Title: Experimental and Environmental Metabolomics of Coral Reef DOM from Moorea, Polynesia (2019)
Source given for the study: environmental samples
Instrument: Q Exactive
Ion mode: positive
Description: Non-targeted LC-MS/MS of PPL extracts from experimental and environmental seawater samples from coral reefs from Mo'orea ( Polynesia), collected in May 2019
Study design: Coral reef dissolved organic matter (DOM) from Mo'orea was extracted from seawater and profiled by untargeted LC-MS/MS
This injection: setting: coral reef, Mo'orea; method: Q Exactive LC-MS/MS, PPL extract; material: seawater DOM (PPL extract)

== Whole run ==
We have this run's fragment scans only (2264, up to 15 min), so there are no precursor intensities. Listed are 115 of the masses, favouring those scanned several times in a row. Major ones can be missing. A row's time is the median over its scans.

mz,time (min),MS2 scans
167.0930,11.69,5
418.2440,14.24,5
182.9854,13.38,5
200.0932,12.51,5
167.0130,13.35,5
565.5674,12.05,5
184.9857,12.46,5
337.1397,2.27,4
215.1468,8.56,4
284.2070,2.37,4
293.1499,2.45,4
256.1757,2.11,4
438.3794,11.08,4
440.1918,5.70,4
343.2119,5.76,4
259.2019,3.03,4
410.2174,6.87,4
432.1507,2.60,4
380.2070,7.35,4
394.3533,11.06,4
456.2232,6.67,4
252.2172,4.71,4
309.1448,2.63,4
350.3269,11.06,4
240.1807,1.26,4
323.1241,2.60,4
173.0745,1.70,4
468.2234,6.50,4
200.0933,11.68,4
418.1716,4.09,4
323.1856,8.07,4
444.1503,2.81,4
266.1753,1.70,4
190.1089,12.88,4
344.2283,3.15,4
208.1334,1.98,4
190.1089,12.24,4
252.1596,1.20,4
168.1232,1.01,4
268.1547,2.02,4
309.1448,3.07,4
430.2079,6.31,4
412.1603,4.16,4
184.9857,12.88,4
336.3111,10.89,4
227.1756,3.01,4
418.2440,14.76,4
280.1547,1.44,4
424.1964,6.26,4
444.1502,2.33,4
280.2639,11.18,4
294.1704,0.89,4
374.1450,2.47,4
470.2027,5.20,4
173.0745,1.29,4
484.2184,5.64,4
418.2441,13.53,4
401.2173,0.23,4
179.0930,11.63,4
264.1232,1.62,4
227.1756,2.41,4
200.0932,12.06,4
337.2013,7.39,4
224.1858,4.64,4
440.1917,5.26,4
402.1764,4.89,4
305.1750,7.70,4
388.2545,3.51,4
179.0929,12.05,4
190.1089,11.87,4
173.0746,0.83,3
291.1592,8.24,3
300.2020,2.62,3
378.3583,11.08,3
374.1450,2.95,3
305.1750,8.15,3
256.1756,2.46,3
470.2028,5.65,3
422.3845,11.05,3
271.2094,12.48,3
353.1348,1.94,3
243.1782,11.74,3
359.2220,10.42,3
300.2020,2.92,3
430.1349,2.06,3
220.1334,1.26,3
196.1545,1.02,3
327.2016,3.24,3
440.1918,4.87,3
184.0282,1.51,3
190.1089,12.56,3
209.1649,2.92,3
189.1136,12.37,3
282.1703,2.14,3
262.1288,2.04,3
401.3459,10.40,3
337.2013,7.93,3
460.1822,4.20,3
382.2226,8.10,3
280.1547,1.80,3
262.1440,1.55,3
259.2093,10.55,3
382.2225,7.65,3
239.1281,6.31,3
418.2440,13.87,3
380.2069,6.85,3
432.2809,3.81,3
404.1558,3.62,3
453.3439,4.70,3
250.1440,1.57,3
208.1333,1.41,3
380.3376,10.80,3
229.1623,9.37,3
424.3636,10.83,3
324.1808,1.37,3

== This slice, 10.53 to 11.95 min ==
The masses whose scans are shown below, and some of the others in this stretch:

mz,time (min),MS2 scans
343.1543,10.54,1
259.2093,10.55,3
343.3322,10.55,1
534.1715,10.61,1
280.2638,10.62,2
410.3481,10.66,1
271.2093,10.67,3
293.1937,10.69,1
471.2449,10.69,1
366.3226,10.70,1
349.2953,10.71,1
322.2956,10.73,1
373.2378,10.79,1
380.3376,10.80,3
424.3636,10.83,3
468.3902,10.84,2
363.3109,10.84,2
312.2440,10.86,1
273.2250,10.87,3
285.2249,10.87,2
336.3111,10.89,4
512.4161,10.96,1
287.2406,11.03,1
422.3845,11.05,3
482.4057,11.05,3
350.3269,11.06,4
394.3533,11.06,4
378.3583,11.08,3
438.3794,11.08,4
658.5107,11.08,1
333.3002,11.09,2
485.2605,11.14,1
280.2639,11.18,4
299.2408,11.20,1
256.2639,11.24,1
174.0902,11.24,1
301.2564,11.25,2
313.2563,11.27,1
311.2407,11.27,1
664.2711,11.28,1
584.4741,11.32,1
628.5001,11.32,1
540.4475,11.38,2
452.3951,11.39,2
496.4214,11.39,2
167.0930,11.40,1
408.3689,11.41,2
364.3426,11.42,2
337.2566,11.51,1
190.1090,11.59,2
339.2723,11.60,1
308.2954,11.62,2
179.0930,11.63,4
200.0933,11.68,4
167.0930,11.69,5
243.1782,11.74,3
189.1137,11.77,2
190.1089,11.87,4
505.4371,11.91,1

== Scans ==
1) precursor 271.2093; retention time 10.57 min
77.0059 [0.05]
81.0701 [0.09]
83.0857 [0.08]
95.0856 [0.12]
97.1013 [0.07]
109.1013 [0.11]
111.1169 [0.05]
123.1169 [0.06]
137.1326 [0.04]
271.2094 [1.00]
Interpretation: Likely formula C16H30OS ([M+H]+, ion C16H31OS+). (p = 0.88)

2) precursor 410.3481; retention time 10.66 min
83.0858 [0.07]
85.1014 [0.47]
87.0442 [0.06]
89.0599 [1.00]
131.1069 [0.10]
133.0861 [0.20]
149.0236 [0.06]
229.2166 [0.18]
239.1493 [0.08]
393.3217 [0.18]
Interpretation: Mass differences fit NH3 to 393.3217. [M+NH4]+ of C21H44O6; a weak lead is 2-[2-[2-[2-(2-undecoxyethoxy)ethoxy]ethoxy]ethoxy]ethanol, CCCCCCCCCCCOCCOCCOCCOCCOCCO or something close to it. (p = 0.51) Likely class: Organooxygen compounds.

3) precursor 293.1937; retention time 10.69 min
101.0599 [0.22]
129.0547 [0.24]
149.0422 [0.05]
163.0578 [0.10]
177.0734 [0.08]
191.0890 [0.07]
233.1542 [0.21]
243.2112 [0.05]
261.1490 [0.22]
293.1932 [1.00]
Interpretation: Ion formula C18H29OS+; adduct and structure open. This scan alone may not settle the call.

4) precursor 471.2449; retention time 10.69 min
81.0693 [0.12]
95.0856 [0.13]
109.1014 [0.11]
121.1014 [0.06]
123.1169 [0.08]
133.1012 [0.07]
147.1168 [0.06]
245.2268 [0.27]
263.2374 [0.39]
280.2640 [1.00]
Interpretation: Small ions: 133.1012 C10H13+, 123.1169 C9H15+, 121.1014 C9H13+, 109.1014 C8H13+, 95.0856 C7H11+. Ranked ion formulas (unconfirmed): C21H35N4O8+ 0.14.

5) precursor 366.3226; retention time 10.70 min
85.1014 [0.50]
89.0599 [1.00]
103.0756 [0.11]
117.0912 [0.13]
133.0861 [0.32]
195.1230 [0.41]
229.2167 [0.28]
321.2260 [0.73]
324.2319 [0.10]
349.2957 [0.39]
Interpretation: Mass differences fit NH3 to 349.2957. Small ions: 133.0861 C6H13O3+, 117.0912 C6H13O2+, 103.0756 C5H11O2+, 89.0599 C4H9O2+, 85.1014 C6H13+. Commonly read as 133.0861 (polyethylene glycol unit), 89.0599 (polyethylene glycol unit), though other structures fit.

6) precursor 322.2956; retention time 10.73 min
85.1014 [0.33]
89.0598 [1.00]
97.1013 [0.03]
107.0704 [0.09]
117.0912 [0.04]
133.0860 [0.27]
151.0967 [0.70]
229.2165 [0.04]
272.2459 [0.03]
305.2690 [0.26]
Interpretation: Mass differences fit NH3 to 305.2690. [M+NH4]+ of C17H36O4; a weak lead is 2-[2-(2-undecoxyethoxy)ethoxy]ethanol, CCCCCCCCCCCOCCOCCOCCO or something close to it. (p = 0.69)

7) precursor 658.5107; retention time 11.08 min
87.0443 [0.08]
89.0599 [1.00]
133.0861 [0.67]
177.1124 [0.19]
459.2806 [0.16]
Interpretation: Likely formula C33H68O11 ([M+NH4]+, ion C33H72NO11+). (p = 0.78).
Possible structures for C33H68O11 [M+NH4]+ (probability): C13-Alcohol-10-ethoxylate, CCCCCCCCCCCCCOCCOCCOCCOCCOCCOCCOCCOCCOCCOCCO: 0.23 | CCCCCCCCCCCC(C)OCCOCCOCCOCCOCCOCCOCCOCCOCCOCCO: 0.20 | CC(C)CCCCCCCCCCOCCOCCOCCOCCOCCOCCOCCOCCOCCOCCO: 0.05 | something else: 0.52

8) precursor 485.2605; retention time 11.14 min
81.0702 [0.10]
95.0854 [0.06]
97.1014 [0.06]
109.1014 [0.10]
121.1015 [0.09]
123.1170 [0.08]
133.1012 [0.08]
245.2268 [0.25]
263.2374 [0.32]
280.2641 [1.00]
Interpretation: Small ions: 133.1012 C10H13+, 123.1170 C9H15+, 121.1015 C9H13+, 109.1014 C8H13+, 81.0702 C6H9+. Ranked ion formulas (unconfirmed): C22H37N4O8+ 0.12.

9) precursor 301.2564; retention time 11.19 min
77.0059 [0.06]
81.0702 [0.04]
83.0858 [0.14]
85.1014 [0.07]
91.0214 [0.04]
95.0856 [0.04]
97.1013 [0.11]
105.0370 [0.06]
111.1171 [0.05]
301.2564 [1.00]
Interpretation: Likely formula C18H36OS ([M+H]+, ion C18H37OS+). (p = 0.76)

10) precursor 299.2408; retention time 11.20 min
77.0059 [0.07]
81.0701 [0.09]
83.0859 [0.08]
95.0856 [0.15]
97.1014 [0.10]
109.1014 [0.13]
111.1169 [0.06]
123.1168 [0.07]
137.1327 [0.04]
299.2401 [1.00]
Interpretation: Likely formula C18H34OS ([M+H]+, ion C18H35OS+). (p = 0.90)

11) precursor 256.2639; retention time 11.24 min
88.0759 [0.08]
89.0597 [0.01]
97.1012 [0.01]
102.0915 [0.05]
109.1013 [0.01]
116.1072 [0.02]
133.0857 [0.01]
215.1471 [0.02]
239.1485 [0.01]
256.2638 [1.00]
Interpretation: [M+H]+ of C16H33NO; probably Palmitamide, CCCCCCCCCCCCCCCC(N)=O or a near isomer. (p = 0.75)

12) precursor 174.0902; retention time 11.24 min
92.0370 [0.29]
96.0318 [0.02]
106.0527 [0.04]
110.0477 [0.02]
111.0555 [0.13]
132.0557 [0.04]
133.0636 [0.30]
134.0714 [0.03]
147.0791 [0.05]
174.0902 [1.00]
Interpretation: Mass differences fit HCN to 147.0791. Small ions: 134.0714 C7H8N3+, 132.0557 C7H6N3+.

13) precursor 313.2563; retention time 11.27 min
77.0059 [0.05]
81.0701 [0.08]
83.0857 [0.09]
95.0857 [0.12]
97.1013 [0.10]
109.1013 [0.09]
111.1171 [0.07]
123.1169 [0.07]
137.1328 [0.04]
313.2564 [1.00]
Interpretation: Best ion formula, uncertain: C19H37OS+. (p = 0.85)

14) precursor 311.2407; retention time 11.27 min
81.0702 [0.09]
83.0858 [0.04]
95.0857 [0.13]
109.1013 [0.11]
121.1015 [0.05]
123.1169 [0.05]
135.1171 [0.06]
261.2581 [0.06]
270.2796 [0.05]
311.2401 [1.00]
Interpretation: Best ion formula, uncertain: C19H35OS+. This scan alone may not settle the call. (p = 0.77)

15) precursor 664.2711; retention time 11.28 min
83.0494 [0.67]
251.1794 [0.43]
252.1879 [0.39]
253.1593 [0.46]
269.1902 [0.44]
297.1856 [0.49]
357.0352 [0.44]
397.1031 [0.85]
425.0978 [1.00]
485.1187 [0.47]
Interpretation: Small ions: 83.0494 C5H7O+.

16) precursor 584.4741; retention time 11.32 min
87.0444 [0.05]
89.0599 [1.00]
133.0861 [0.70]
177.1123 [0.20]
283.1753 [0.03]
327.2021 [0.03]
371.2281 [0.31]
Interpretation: [M+NH4]+ of C30H62O9; a weak lead is CCCCCCCCCCCCCCOCCOCCOCCOCCOCCOCCOCCOCCO or something close to it. (p = 0.60) Likely class: Organooxygen compounds.

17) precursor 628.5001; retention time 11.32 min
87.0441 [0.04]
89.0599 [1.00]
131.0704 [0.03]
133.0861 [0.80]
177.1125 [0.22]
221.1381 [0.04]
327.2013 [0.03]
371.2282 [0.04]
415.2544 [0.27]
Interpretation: [M+NH4]+ of C32H66O10; a weak lead is CCCCCCCCCCCCCCOCCOCCOCCOCCOCCOCCOCCOCCOCCO or something close to it. (p = 0.66) Likely class: Organooxygen compounds.

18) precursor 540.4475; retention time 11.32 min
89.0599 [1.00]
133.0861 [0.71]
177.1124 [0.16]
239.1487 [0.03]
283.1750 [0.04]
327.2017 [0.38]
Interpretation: [M+NH4]+ of C28H58O8; a weak lead is CCCCCCCCCCCCCCOCCOCCOCCOCCOCCOCCOCCO or something close to it. (p = 0.61)

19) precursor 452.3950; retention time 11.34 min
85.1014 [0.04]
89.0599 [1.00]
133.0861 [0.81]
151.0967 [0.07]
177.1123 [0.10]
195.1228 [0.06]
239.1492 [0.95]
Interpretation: [M+NH4]+ of C24H50O6; probably CCCCCCCCCCCCCCOCCOCCOCCOCCOCCO or a near isomer. (p = 0.75)

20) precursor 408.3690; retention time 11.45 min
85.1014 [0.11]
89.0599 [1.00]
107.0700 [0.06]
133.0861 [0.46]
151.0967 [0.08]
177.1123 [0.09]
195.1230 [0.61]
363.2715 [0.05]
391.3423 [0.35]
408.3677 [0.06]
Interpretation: Mass differences fit NH3 to 391.3423. [M+NH4]+ of C22H46O5; a weak lead is 2-[2-[2-(2-tetradecoxyethoxy)ethoxy]ethoxy]ethanol, CCCCCCCCCCCCCCOCCOCCOCCOCCO or something close to it. (p = 0.69) Likely class: Organooxygen compounds.

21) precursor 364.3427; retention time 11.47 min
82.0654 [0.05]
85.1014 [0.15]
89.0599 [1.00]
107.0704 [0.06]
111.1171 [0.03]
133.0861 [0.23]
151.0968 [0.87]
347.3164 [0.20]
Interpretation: Mass differences fit NH3 to 347.3164. [M+NH4]+ of C20H42O4; a weak lead is 2-[2-(2-tetradecoxyethoxy)ethoxy]ethanol, CCCCCCCCCCCCCCOCCOCCOCCO or something close to it. (p = 0.61)

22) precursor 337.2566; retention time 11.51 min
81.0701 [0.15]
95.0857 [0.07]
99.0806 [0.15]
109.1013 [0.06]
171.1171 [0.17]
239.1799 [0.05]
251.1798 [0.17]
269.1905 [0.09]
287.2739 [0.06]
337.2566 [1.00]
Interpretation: Small ions: 109.1013 C8H13+, 99.0806 C6H11O+, 95.0857 C7H11+, 81.0701 C6H9+.

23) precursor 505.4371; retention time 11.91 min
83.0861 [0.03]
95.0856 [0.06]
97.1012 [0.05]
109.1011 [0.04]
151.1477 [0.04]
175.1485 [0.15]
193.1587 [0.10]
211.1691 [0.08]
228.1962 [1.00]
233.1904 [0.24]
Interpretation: Ion C31H57N2O3+; neutral C31H56N2O3, RDBE 5; structure open.

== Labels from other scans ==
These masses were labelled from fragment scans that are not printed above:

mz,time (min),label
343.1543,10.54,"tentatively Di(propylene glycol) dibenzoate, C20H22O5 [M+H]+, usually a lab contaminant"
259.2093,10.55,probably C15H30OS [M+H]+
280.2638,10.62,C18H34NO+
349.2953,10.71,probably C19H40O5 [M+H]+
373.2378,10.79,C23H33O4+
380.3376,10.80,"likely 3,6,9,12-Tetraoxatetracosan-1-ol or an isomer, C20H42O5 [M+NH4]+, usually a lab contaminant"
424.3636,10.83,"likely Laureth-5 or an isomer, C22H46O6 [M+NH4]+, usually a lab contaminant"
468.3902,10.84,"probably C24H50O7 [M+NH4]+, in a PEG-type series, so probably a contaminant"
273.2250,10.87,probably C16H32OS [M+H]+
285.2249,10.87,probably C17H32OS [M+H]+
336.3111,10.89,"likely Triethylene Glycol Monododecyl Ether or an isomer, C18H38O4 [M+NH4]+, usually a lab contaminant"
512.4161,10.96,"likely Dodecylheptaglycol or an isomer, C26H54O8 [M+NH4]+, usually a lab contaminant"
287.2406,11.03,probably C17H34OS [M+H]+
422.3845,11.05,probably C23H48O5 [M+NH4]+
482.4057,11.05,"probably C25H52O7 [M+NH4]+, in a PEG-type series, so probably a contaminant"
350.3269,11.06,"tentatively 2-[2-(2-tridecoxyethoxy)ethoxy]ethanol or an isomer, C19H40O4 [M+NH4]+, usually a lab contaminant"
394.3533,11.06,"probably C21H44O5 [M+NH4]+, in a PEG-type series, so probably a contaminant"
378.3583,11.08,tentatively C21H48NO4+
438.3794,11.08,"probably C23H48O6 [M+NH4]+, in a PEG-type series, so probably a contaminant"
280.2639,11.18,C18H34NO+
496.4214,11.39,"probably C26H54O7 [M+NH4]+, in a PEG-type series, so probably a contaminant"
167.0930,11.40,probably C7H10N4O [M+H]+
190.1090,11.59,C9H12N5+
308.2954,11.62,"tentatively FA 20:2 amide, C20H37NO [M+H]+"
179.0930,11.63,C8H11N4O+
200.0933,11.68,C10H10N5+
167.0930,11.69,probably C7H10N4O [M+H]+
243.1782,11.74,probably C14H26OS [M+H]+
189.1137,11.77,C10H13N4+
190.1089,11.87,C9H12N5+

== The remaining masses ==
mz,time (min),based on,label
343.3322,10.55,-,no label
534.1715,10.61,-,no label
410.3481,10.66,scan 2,"tentatively 2-[2-[2-[2-(2-undecoxyethoxy)ethoxy]ethoxy]ethoxy]ethanol or an isomer, C21H44O6 [M+NH4]+, usually a lab contaminant"
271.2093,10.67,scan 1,probably C16H30OS [M+H]+
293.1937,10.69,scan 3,probably C18H29OS+
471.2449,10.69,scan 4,no label
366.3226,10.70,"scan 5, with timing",probably [M+NH4]+ of the molecule that gives 349.2953 (C19H40O5)
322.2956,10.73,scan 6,"tentatively 2-[2-(2-undecoxyethoxy)ethoxy]ethanol or an isomer, C17H36O4 [M+NH4]+, usually a lab contaminant"
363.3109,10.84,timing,"probably [M+H]+ of the molecule that gives 380.3376 (likely 3,6,9,12-Tetraoxatetracosan-1-ol or an isomer), usually a lab contaminant"
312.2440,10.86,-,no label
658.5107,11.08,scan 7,probably C33H68O11 [M+NH4]+
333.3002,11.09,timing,"probably [M+H]+ of the molecule that gives 350.3269 (tentatively 2-[2-(2-tridecoxyethoxy)ethoxy]ethanol or an isomer), usually a lab contaminant"
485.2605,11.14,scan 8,no label
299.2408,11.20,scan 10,probably C18H34OS [M+H]+
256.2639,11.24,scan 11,"likely Palmitamide or an isomer, C16H33NO [M+H]+, usually a lab contaminant"
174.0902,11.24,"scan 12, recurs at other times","no label (perhaps background, or a peak's tail)"
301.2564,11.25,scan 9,probably C18H36OS [M+H]+
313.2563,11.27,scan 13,tentatively C19H37OS+
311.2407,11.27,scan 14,tentatively C19H35OS+
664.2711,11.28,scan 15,no label
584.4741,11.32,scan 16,"tentatively CCCCCCCCCCCCCCOCCOCCOCCOCCOCCOCCOCCOCCO or an isomer, C30H62O9 [M+NH4]+, usually a lab contaminant"
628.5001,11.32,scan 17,"tentatively CCCCCCCCCCCCCCOCCOCCOCCOCCOCCOCCOCCOCCOCCO or an isomer, C32H66O10 [M+NH4]+, usually a lab contaminant"
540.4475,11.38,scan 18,"tentatively CCCCCCCCCCCCCCOCCOCCOCCOCCOCCOCCOCCO or an isomer, C28H58O8 [M+NH4]+, usually a lab contaminant"
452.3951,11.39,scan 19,"likely CCCCCCCCCCCCCCOCCOCCOCCOCCOCCO or an isomer, C24H50O6 [M+NH4]+, usually a lab contaminant"
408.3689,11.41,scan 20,"tentatively 2-[2-[2-(2-tetradecoxyethoxy)ethoxy]ethoxy]ethanol or an isomer, C22H46O5 [M+NH4]+, usually a lab contaminant"
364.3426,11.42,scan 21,"tentatively 2-[2-(2-tetradecoxyethoxy)ethoxy]ethanol or an isomer, C20H42O4 [M+NH4]+, usually a lab contaminant"
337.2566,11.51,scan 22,no label
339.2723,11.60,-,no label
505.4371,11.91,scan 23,C31H57N2O3+

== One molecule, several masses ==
- At 10.71 min, 2 masses probably come from one molecule, C19H40O5: 349.2953 [M+H]+ and 366.3226 [M+NH4]+.
- At 10.80 min, 2 masses probably come from one molecule, likely 3,6,9,12-Tetraoxatetracosan-1-ol or an isomer (C20H42O5), usually a lab contaminant: 380.3376 [M+NH4]+ and 363.3109 [M+H]+.
- At 11.06 min, 2 masses probably come from one molecule, tentatively 2-[2-(2-tridecoxyethoxy)ethoxy]ethanol or an isomer (C19H40O4), usually a lab contaminant: 350.3269 [M+NH4]+ and 333.3002 [M+H]+.